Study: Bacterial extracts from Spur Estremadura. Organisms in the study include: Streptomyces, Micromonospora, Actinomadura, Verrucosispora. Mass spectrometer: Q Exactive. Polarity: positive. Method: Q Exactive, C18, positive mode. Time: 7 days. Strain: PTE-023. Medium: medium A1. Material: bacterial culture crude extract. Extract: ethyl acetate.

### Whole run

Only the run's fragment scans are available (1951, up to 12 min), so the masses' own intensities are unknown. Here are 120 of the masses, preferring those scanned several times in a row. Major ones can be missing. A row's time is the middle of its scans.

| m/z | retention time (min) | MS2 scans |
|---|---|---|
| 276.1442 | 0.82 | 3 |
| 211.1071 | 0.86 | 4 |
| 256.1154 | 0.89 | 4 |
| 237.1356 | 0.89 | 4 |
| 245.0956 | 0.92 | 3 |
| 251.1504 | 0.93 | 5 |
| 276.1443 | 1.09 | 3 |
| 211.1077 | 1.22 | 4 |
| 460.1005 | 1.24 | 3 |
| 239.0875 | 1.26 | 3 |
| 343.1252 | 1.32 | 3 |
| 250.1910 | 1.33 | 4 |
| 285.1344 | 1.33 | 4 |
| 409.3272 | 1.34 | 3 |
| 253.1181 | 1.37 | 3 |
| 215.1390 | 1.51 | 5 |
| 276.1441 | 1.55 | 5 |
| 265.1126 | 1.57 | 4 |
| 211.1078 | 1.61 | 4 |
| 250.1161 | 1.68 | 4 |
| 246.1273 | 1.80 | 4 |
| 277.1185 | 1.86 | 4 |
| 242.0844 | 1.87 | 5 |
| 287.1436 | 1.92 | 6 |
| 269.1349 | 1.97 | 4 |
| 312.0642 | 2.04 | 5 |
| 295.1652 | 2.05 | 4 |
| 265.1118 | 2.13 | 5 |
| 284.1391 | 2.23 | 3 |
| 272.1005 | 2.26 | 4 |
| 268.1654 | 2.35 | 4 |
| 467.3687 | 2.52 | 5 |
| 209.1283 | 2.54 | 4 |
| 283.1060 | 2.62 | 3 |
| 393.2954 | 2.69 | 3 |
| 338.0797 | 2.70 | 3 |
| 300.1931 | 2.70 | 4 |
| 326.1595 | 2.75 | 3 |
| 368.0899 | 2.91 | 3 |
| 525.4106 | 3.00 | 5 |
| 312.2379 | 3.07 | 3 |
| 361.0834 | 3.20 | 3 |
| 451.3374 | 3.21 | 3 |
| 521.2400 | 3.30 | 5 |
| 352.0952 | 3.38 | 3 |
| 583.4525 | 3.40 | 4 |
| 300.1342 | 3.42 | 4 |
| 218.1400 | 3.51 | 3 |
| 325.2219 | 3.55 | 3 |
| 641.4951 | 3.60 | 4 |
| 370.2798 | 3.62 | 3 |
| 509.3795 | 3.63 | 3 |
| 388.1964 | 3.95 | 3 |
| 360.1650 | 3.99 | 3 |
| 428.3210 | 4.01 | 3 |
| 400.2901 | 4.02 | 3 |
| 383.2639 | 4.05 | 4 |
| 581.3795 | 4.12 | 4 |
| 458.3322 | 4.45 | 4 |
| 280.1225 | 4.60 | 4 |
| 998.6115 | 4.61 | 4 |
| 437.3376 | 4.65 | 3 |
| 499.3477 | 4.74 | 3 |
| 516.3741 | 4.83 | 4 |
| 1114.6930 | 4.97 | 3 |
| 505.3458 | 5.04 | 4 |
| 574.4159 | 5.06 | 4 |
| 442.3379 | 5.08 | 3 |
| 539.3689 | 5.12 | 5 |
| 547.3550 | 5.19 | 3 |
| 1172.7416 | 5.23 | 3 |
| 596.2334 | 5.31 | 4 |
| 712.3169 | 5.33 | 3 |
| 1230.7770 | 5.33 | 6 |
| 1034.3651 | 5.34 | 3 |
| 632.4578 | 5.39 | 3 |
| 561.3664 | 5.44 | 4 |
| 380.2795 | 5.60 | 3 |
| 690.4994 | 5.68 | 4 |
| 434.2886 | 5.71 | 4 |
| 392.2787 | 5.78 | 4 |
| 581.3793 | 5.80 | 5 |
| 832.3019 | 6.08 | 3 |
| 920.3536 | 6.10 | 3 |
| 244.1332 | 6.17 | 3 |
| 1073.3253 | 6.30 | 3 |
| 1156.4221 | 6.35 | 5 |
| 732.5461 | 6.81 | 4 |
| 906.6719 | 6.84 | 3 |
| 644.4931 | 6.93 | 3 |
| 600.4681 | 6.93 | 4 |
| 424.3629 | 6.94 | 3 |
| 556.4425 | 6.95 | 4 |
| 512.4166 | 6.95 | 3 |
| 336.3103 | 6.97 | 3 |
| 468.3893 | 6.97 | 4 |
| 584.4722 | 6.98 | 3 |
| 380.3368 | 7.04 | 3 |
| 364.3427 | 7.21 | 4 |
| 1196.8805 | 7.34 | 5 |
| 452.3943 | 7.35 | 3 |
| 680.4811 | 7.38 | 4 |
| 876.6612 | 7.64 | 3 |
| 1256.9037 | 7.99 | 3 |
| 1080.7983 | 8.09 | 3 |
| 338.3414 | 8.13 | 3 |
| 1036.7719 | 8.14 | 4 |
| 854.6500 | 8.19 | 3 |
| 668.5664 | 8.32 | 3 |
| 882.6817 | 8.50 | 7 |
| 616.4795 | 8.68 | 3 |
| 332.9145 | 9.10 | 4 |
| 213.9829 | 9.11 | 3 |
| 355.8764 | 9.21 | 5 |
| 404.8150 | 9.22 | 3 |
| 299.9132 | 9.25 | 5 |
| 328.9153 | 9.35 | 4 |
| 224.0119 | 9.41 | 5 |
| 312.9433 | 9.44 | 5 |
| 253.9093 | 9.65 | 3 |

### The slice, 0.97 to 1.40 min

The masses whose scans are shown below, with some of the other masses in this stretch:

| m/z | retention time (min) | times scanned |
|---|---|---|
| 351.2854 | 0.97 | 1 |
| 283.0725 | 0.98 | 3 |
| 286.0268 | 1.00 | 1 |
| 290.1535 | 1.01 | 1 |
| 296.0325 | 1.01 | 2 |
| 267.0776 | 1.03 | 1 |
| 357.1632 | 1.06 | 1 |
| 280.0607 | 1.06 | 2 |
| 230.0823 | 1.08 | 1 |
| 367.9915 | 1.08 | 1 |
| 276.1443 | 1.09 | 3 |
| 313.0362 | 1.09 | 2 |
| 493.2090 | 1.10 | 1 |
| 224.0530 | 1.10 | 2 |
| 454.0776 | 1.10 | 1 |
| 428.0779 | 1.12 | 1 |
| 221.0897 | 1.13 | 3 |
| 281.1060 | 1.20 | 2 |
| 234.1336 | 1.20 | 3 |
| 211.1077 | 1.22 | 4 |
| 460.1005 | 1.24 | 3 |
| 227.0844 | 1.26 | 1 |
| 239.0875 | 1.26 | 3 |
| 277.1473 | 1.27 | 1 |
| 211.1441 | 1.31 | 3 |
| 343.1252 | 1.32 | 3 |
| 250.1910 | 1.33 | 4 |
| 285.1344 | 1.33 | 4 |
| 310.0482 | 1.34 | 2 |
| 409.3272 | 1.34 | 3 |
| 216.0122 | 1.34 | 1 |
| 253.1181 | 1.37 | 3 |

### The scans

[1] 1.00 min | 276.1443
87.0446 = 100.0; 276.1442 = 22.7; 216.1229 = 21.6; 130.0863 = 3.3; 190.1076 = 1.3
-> [M+H]+ of C12H21NO6, probably 2-[bis(2-acetyloxyethyl)amino]ethyl acetate, CC(=O)OCCN(CCOC(C)=O)CCOC(C)=O. (p = 0.76). Class: Carboxylic acids and derivatives.
Structure candidates for C12H21NO6 [M+H]+, most likely first: 0.76 2-[bis(2-acetyloxyethyl)amino]ethyl acetate, CC(=O)OCCN(CCOC(C)=O)CCOC(C)=O | 0.24 something else
Fragment ions: 87.0446: C4H7O2+ | 216.1229: C10H18NO4+ (C2H4O2 lost) | 276.1442: precursor

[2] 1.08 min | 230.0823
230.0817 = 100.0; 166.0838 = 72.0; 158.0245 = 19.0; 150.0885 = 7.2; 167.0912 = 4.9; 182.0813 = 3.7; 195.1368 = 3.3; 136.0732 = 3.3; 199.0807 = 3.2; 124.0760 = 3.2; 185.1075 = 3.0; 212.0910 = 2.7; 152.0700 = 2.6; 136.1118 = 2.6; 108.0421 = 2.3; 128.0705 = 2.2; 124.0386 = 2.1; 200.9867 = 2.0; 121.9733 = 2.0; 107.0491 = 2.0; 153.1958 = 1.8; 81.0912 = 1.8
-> Ion formula probably C8H17NNaO3S+. (p = 0.64).
Fragment ions: 124.0760: C7H10NO+ | 136.0732: C6H11NNaO+ (C2H6O2S lost) | 150.0885: C7H13NNaO+ (CH4O2S lost) | 158.0245: C4H9NNaO2S+ (C4H8O lost) | 166.0838: C7H13NNaO2+ (CH4OS lost) | 230.0817: precursor

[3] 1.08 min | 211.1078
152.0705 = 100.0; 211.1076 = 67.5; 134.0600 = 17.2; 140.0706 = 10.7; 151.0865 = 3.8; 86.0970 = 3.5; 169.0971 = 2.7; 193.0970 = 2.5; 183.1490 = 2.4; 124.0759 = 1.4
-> Tentatively CC(=O)NCc1c(CO)cnc(C)c1O (C10H14N2O3, [M+H]+). (p = 0.64). Class: Pyridines and derivatives.
Structure candidates for C10H14N2O3 [M+H]+, most likely first: 0.64 CC(=O)NCc1c(CO)cnc(C)c1O | 0.04 CC(=O)NCc1c(C)cc(C)n(O)c1=O | 0.04 CC(=O)OCc1cnc(C)c(O)c1CN | 0.28 something else
Fragment ions: 134.0600: C8H8NO+ (C2H7NO2 lost) | 140.0706: C7H10NO2+ (C3H5NO lost) | 152.0705: C8H10NO2+ (C2H5NO lost) | 211.1076: precursor

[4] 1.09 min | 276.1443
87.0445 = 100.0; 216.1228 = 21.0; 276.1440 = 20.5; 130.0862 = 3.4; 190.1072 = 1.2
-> [M+H]+ of C12H21NO6, probably 2-[bis(2-acetyloxyethyl)amino]ethyl acetate, CC(=O)OCCN(CCOC(C)=O)CCOC(C)=O. (p = 0.76).
Structure candidates for C12H21NO6 [M+H]+, most likely first: 0.76 2-[bis(2-acetyloxyethyl)amino]ethyl acetate, CC(=O)OCCN(CCOC(C)=O)CCOC(C)=O | 0.24 something else
Fragment ions: 87.0445: C4H7O2+ | 216.1228: C10H18NO4+ (C2H4O2 lost) | 276.1440: precursor

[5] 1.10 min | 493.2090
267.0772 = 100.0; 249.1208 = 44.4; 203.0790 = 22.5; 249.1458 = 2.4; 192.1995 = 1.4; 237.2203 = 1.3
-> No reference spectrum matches. Tentative formulas, best first: C26H29N4O6+, score 0.17.

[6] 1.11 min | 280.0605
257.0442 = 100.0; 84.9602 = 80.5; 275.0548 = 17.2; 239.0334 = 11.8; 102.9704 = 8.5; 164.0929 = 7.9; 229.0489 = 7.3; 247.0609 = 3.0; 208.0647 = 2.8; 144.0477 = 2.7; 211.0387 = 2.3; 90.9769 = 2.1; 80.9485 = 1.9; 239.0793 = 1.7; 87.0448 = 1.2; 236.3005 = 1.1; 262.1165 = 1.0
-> Probably not a sample metabolite as such: calcium adduct ion, CaC10H14N3O4+. (p = 0.51)

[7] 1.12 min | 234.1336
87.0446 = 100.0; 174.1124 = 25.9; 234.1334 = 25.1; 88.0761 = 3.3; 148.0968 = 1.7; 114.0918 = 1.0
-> Tentatively 2-[2-acetyloxyethyl(2-hydroxyethyl)amino]ethyl acetate, CC(=O)OCCN(CCO)CCOC(C)=O (C10H19NO5, [M+H]+). (p = 0.64).
Structure candidates for C10H19NO5 [M+H]+, most likely first: 0.64 2-[2-acetyloxyethyl(2-hydroxyethyl)amino]ethyl acetate, CC(=O)OCCN(CCO)CCOC(C)=O | 0.36 something else
Fragment ions: 87.0446: C4H7O2+ | 174.1124: C8H16NO3+ (C2H4O2 lost) | 234.1334: precursor

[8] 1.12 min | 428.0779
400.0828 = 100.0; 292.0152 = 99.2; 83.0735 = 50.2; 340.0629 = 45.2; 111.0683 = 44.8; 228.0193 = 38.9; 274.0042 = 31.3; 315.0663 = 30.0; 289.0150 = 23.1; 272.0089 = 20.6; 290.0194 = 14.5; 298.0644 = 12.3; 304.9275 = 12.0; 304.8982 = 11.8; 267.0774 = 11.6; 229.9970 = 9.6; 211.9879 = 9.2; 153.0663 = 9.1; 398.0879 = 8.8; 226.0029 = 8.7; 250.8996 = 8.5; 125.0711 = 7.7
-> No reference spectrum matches. No confident formula. Losses from the precursor: CO to 400.0828. Small ions: 153.0663 C7H9N2O2+.

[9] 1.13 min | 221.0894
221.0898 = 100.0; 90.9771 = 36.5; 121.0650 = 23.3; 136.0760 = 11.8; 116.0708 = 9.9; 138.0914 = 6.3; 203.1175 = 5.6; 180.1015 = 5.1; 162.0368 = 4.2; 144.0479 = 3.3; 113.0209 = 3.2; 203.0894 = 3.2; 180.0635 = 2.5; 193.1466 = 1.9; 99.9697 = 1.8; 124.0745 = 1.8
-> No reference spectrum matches. No confident formula. Small ions: 136.0760 C8H10NO+, 116.0708 C5H10NO2+. Possible markers: 136.0760 (tyrosine immonium).

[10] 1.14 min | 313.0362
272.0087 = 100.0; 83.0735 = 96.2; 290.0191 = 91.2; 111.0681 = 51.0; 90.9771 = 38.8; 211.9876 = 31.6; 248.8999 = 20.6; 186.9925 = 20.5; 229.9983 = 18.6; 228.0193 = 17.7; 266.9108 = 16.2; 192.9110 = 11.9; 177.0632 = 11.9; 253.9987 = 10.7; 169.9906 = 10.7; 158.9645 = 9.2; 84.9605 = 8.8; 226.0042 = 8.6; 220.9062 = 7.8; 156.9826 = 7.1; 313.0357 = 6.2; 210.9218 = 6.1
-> Probably not a sample metabolite as such: iron adduct ion, FeC7H18N4O4Cl+. (p = 0.75)

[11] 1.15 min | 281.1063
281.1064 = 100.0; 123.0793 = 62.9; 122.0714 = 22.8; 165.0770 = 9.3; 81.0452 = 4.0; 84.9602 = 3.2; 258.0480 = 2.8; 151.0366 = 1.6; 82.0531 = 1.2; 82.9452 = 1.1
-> Tentatively Cc1ncc(Cn2c(C)c(CCO)sc2=O)c(N)n1 (C12H16N4O2S, [M+H]+). (p = 0.66).
Structure candidates for C12H16N4O2S [M+H]+, most likely first: 0.66 Cc1ncc(Cn2c(C)c(CCO)sc2=O)c(N)n1 | 0.34 something else
Fragment ions: 81.0452: C4H5N2+ | 122.0714: C6H8N3+ | 123.0793: C6H9N3+• | 165.0770: C7H9N4O+ | 281.1064: precursor

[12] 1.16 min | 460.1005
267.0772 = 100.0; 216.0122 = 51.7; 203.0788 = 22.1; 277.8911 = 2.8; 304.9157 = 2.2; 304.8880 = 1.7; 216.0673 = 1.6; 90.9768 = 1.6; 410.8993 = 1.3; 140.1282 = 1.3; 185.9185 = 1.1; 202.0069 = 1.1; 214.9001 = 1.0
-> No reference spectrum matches. Tentative formulas, best first: C15H23N3NaO10S+, score 0.17.

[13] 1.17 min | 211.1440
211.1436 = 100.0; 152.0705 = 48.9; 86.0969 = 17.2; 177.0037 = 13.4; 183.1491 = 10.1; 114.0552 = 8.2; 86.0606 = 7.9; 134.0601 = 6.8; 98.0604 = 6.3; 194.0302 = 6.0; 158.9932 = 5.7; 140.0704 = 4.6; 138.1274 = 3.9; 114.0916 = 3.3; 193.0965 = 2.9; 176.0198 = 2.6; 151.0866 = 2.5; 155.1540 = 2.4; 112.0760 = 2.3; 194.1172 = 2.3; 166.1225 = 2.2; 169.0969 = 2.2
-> Tentatively Cyclo(proline-leucine), CC(C)CC1NC(=O)C2CCCN2C1=O or a related isomer (C11H18N2O2, [M+H]+). (p = 0.54). Class: Carboxylic acids and derivatives.
Structure candidates for C11H18N2O2 [M+H]+, most likely first: 0.34 Cyclo(proline-leucine), CC(C)CC1NC(=O)C2CCCN2C1=O | 0.66 something else
Fragment ions: 86.0606: C4H8NO+ | 86.0969: C5H12N+ | 98.0604: C5H8NO+ | 112.0760: C6H10NO+ (C5H9NO lost) | 114.0552: C5H8NO2+ (C6H11N lost) | 114.0916: C6H12NO+ (C5H7NO lost) | 134.0601: C8H8NO+ | 138.1274: C9H16N+ (C2H3NO2 lost) | 140.0704: C7H10NO2+ (C4H9N lost) | 151.0866: C8H11N2O+ (C3H8O lost) | 152.0705: C8H10NO2+ (C3H9N lost) | 155.1540: C9H19N2+ (C2O2 lost) | 166.1225: C10H16NO+ (CH3NO lost) | 169.0969: C8H13N2O2+ (C3H6 lost) | 183.1491: C10H19N2O+ (CO lost) | 194.1172: C11H16NO2+ (NH3 lost) | 211.1436: precursor

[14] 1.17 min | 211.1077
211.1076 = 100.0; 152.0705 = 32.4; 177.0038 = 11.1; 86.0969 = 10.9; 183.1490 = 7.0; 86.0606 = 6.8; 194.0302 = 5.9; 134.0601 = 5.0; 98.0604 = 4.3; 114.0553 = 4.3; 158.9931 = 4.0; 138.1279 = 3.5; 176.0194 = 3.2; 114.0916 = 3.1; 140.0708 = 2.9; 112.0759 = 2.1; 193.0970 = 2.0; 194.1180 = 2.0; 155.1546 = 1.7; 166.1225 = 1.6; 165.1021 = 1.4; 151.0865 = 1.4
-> Likely formula C10H14N2O3 ([M+H]+, ion C10H15N2O3+). (p = 0.78).
Structure candidates for C10H14N2O3 [M+H]+, most likely first: 0.12 Cyclic-Pro-hyp, O=C1C2CC(O)CN2C(=O)C2CCCN12 | 0.88 something else
Fragment ions: 86.0606: C4H8NO+ | 86.0969: C5H12N+ | 98.0604: C5H8NO+ | 112.0759: C6H10NO+ (C4H5NO2 lost) | 114.0553: C5H8NO2+ (C5H7NO lost) | 114.0916: C6H12NO+ (C4H3NO2 lost) | 134.0601: C8H8NO+ (C2H7NO2 lost) | 140.0708: C7H10NO2+ (C3H5NO lost) | 151.0865: C8H11N2O+ (C2H4O2 lost) | 152.0705: C8H10NO2+ (C2H5NO lost) | 165.1021: C9H13N2O+ (CH2O2 lost) | 193.0970: C10H13N2O2+ (H2O lost) | 211.1076: precursor

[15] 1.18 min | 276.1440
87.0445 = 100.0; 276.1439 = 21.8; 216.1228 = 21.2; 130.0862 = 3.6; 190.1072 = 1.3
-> [M+H]+ of C12H21NO6, probably 2-[bis(2-acetyloxyethyl)amino]ethyl acetate, CC(=O)OCCN(CCOC(C)=O)CCOC(C)=O. (p = 0.76). Class: Carboxylic acids and derivatives.
Structure candidates for C12H21NO6 [M+H]+, most likely first: 0.76 2-[bis(2-acetyloxyethyl)amino]ethyl acetate, CC(=O)OCCN(CCOC(C)=O)CCOC(C)=O | 0.24 something else
Fragment ions: 87.0445: C4H7O2+ | 216.1228: C10H18NO4+ (C2H4O2 lost) | 276.1439: precursor

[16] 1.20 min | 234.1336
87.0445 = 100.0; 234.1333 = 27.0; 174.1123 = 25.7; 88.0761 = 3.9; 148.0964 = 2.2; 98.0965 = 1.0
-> Tentatively 2-[2-acetyloxyethyl(2-hydroxyethyl)amino]ethyl acetate, CC(=O)OCCN(CCO)CCOC(C)=O (C10H19NO5, [M+H]+). (p = 0.64). Class: Carboxylic acids and derivatives.
Structure candidates for C10H19NO5 [M+H]+, most likely first: 0.64 2-[2-acetyloxyethyl(2-hydroxyethyl)amino]ethyl acetate, CC(=O)OCCN(CCO)CCOC(C)=O | 0.36 something else
Fragment ions: 87.0445: C4H7O2+ | 174.1123: C8H16NO3+ (C2H4O2 lost) | 234.1333: precursor

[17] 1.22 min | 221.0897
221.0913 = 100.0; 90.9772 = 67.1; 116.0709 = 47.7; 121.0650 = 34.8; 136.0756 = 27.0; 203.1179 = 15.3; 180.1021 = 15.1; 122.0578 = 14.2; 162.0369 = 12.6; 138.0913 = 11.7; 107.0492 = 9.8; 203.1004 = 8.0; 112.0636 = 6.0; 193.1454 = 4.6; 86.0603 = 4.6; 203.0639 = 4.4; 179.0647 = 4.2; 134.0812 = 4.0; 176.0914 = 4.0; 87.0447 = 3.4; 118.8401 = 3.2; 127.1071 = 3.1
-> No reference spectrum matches. No confident formula. Small ions: 116.0709 C5H10NO2+, 87.0447 C4H7O2+, 86.0603 C4H8NO+.

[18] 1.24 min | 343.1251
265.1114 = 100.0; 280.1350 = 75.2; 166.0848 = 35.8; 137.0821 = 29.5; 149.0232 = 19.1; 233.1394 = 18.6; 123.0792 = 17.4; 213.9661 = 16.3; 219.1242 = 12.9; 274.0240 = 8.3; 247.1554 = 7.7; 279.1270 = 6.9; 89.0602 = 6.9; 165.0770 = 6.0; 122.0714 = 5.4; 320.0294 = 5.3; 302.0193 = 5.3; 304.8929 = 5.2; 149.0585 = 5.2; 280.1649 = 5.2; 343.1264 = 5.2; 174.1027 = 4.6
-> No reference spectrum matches. No confident formula. Small ions: 122.0714 C6H8N3+, 89.0602 C4H9O2+.

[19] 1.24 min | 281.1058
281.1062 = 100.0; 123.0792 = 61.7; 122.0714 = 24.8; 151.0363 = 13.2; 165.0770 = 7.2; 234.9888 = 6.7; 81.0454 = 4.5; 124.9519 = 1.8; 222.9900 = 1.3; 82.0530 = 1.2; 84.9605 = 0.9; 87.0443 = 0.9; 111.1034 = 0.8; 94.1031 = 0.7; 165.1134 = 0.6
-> Tentatively Cc1ncc(Cn2c(C)c(CCO)sc2=O)c(N)n1 (C12H16N4O2S, [M+H]+). (p = 0.64).
Structure candidates for C12H16N4O2S [M+H]+, most likely first: 0.64 Cc1ncc(Cn2c(C)c(CCO)sc2=O)c(N)n1 | 0.36 something else
Fragment ions: 81.0454: C4H5N2+ | 122.0714: C6H8N3+ | 123.0792: C6H9N3+• | 165.0770: C7H9N4O+ | 281.1062: precursor

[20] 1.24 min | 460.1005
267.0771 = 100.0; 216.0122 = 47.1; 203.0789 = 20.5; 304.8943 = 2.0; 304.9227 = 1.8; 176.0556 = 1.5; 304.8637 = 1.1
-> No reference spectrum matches. Tentative formulas, best first: C23H19NNaO8+, score 0.45; C15H23N3NaO10S+, score 0.11.

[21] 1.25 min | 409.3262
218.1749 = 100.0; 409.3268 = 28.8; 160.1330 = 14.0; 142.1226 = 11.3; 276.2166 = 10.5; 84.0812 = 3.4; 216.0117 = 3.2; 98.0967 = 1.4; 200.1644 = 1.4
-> Likely formula C20H44N2O6 ([M+H]+, ion C20H45N2O6+). (p = 0.83).
Structure candidates for C20H44N2O6 [M+H]+, most likely first: 0.10 CC(O)COC(C)CN(CCN(CC(C)O)CC(C)OCC(C)O)CC(C)O (in silico) | 0.90 something else
Fragment ions: 142.1226: C8H16NO+ | 160.1330: C8H18NO2+ | 218.1749: C11H24NO3+ | 276.2166: C14H30NO4+ | 409.3268: precursor

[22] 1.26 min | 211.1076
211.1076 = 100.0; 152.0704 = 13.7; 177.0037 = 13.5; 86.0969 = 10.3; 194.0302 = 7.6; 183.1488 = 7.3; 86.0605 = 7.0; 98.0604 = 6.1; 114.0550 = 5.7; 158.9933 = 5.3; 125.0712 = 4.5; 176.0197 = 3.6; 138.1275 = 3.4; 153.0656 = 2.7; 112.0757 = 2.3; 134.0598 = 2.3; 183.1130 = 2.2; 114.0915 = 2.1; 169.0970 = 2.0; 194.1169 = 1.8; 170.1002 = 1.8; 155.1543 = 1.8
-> Likely formula C10H14N2O3 ([M+H]+, ion C10H15N2O3+). (p = 0.78).
Structure candidates for C10H14N2O3 [M+H]+, most likely first: 0.12 Cyclic-Pro-hyp, O=C1C2CC(O)CN2C(=O)C2CCCN12 | 0.88 something else
Fragment ions: 86.0605: C4H8NO+ | 86.0969: C5H12N+ | 98.0604: C5H8NO+ | 112.0757: C6H10NO+ (C4H5NO2 lost) | 114.0550: C5H8NO2+ (C5H7NO lost) | 114.0915: C6H12NO+ (C4H3NO2 lost) | 125.0712: C6H9N2O+ (C4H6O2 lost) | 134.0598: C8H8NO+ (C2H7NO2 lost) | 152.0704: C8H10NO2+ (C2H5NO lost) | 153.0656: C7H9N2O2+ (C3H6O lost) | 169.0970: C8H13N2O2+ (C2H2O lost) | 183.1130: C9H15N2O2+ (CO lost) | 211.1076: precursor

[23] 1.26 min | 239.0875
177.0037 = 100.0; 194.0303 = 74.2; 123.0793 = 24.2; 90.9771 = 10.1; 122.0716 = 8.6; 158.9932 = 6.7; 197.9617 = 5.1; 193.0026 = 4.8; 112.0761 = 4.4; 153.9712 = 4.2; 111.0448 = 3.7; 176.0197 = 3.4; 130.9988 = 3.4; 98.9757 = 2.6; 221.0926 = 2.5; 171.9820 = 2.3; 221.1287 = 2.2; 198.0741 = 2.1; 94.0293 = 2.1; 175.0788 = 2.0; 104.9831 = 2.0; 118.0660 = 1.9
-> Ion formula probably C10H16NaO5+. Another ion of the same compound would help confirm this. Some main peaks are unassigned, so the spectrum may be mixed.

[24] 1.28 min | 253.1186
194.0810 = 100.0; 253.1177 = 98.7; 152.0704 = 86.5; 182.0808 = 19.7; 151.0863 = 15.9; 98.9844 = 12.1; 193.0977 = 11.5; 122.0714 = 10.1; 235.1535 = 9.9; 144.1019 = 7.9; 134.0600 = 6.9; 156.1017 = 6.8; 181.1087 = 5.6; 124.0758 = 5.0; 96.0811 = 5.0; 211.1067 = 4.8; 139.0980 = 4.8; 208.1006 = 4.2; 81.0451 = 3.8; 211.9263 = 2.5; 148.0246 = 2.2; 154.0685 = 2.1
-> Likely formula C12H16N2O4 ([M+H]+, ion C12H17N2O4+). (p = 0.94). Class: Pyridines and derivatives.
Structure candidates for C12H16N2O4 [M+H]+, most likely first: 0.20 CC(=O)NCc1c(COC(C)=O)cnc(C)c1O (in silico) | 0.03 CC(=O)NCc1c(CO)cnc(C)c1OC(C)=O | 0.77 something else
Fragment ions: 96.0811: C6H10N+ | 124.0758: C7H10NO+ | 134.0600: C8H8NO+ | 144.1019: C7H14NO2+ | 151.0863: C8H11N2O+ | 152.0704: C8H10NO2+ | 156.1017: C8H14NO2+ (C4H3NO2 lost) | 182.0808: C9H12NO3+ (C3H5NO lost) | 193.0977: C10H13N2O2+ (C2H4O2 lost) | 194.0810: C10H12NO3+ (C2H5NO lost) | 253.1177: precursor

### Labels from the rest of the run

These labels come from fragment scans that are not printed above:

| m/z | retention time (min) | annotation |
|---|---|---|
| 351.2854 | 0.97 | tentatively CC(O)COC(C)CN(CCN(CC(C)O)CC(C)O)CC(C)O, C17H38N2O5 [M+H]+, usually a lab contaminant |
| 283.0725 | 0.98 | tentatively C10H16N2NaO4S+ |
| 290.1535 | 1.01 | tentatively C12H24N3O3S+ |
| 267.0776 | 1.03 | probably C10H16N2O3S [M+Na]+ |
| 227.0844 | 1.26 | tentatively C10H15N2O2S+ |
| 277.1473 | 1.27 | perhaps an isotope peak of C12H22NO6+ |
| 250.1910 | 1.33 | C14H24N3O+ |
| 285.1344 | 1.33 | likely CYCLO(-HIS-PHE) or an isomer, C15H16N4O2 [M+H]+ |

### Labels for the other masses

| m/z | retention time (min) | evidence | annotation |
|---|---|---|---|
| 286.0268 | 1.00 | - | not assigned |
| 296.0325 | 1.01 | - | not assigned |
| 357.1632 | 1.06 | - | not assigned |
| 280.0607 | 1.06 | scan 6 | probably a calcium adduct ion |
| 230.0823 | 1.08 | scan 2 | tentatively C8H17NNaO3S+ |
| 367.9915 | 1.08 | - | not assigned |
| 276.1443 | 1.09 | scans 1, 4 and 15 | likely 2-[bis(2-acetyloxyethyl)amino]ethyl acetate, C12H21NO6 [M+H]+, usually a lab contaminant |
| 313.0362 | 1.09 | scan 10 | probably an iron adduct ion |
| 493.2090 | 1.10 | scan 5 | not assigned |
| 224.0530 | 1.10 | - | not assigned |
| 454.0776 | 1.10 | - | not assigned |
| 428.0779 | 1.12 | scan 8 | not assigned |
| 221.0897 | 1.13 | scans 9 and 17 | not assigned |
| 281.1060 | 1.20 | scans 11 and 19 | tentatively Cc1ncc(Cn2c(C)c(CCO)sc2=O)c(N)n1, C12H16N4O2S [M+H]+ |
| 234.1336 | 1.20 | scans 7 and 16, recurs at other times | tentatively 2-[2-acetyloxyethyl(2-hydroxyethyl)amino]ethyl acetate, C10H19NO5 [M+H]+ (perhaps background, or a peak's tail) |
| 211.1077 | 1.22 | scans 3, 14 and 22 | tentatively CC(=O)NCc1c(CO)cnc(C)c1O, C10H14N2O3 [M+H]+ |
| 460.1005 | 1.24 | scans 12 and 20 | not assigned |
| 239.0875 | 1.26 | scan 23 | tentatively C10H16NaO5+ (the spectrum may be mixed) |
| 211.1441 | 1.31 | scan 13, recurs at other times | tentatively Cyclo(proline-leucine) or an isomer, C11H18N2O2 [M+H]+ (perhaps background, or a peak's tail) |
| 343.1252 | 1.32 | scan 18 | not assigned |
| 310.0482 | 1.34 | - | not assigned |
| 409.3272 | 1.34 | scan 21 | probably C20H44N2O6 [M+H]+ |
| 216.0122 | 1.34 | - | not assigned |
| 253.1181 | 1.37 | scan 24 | probably C12H16N2O4 [M+H]+ |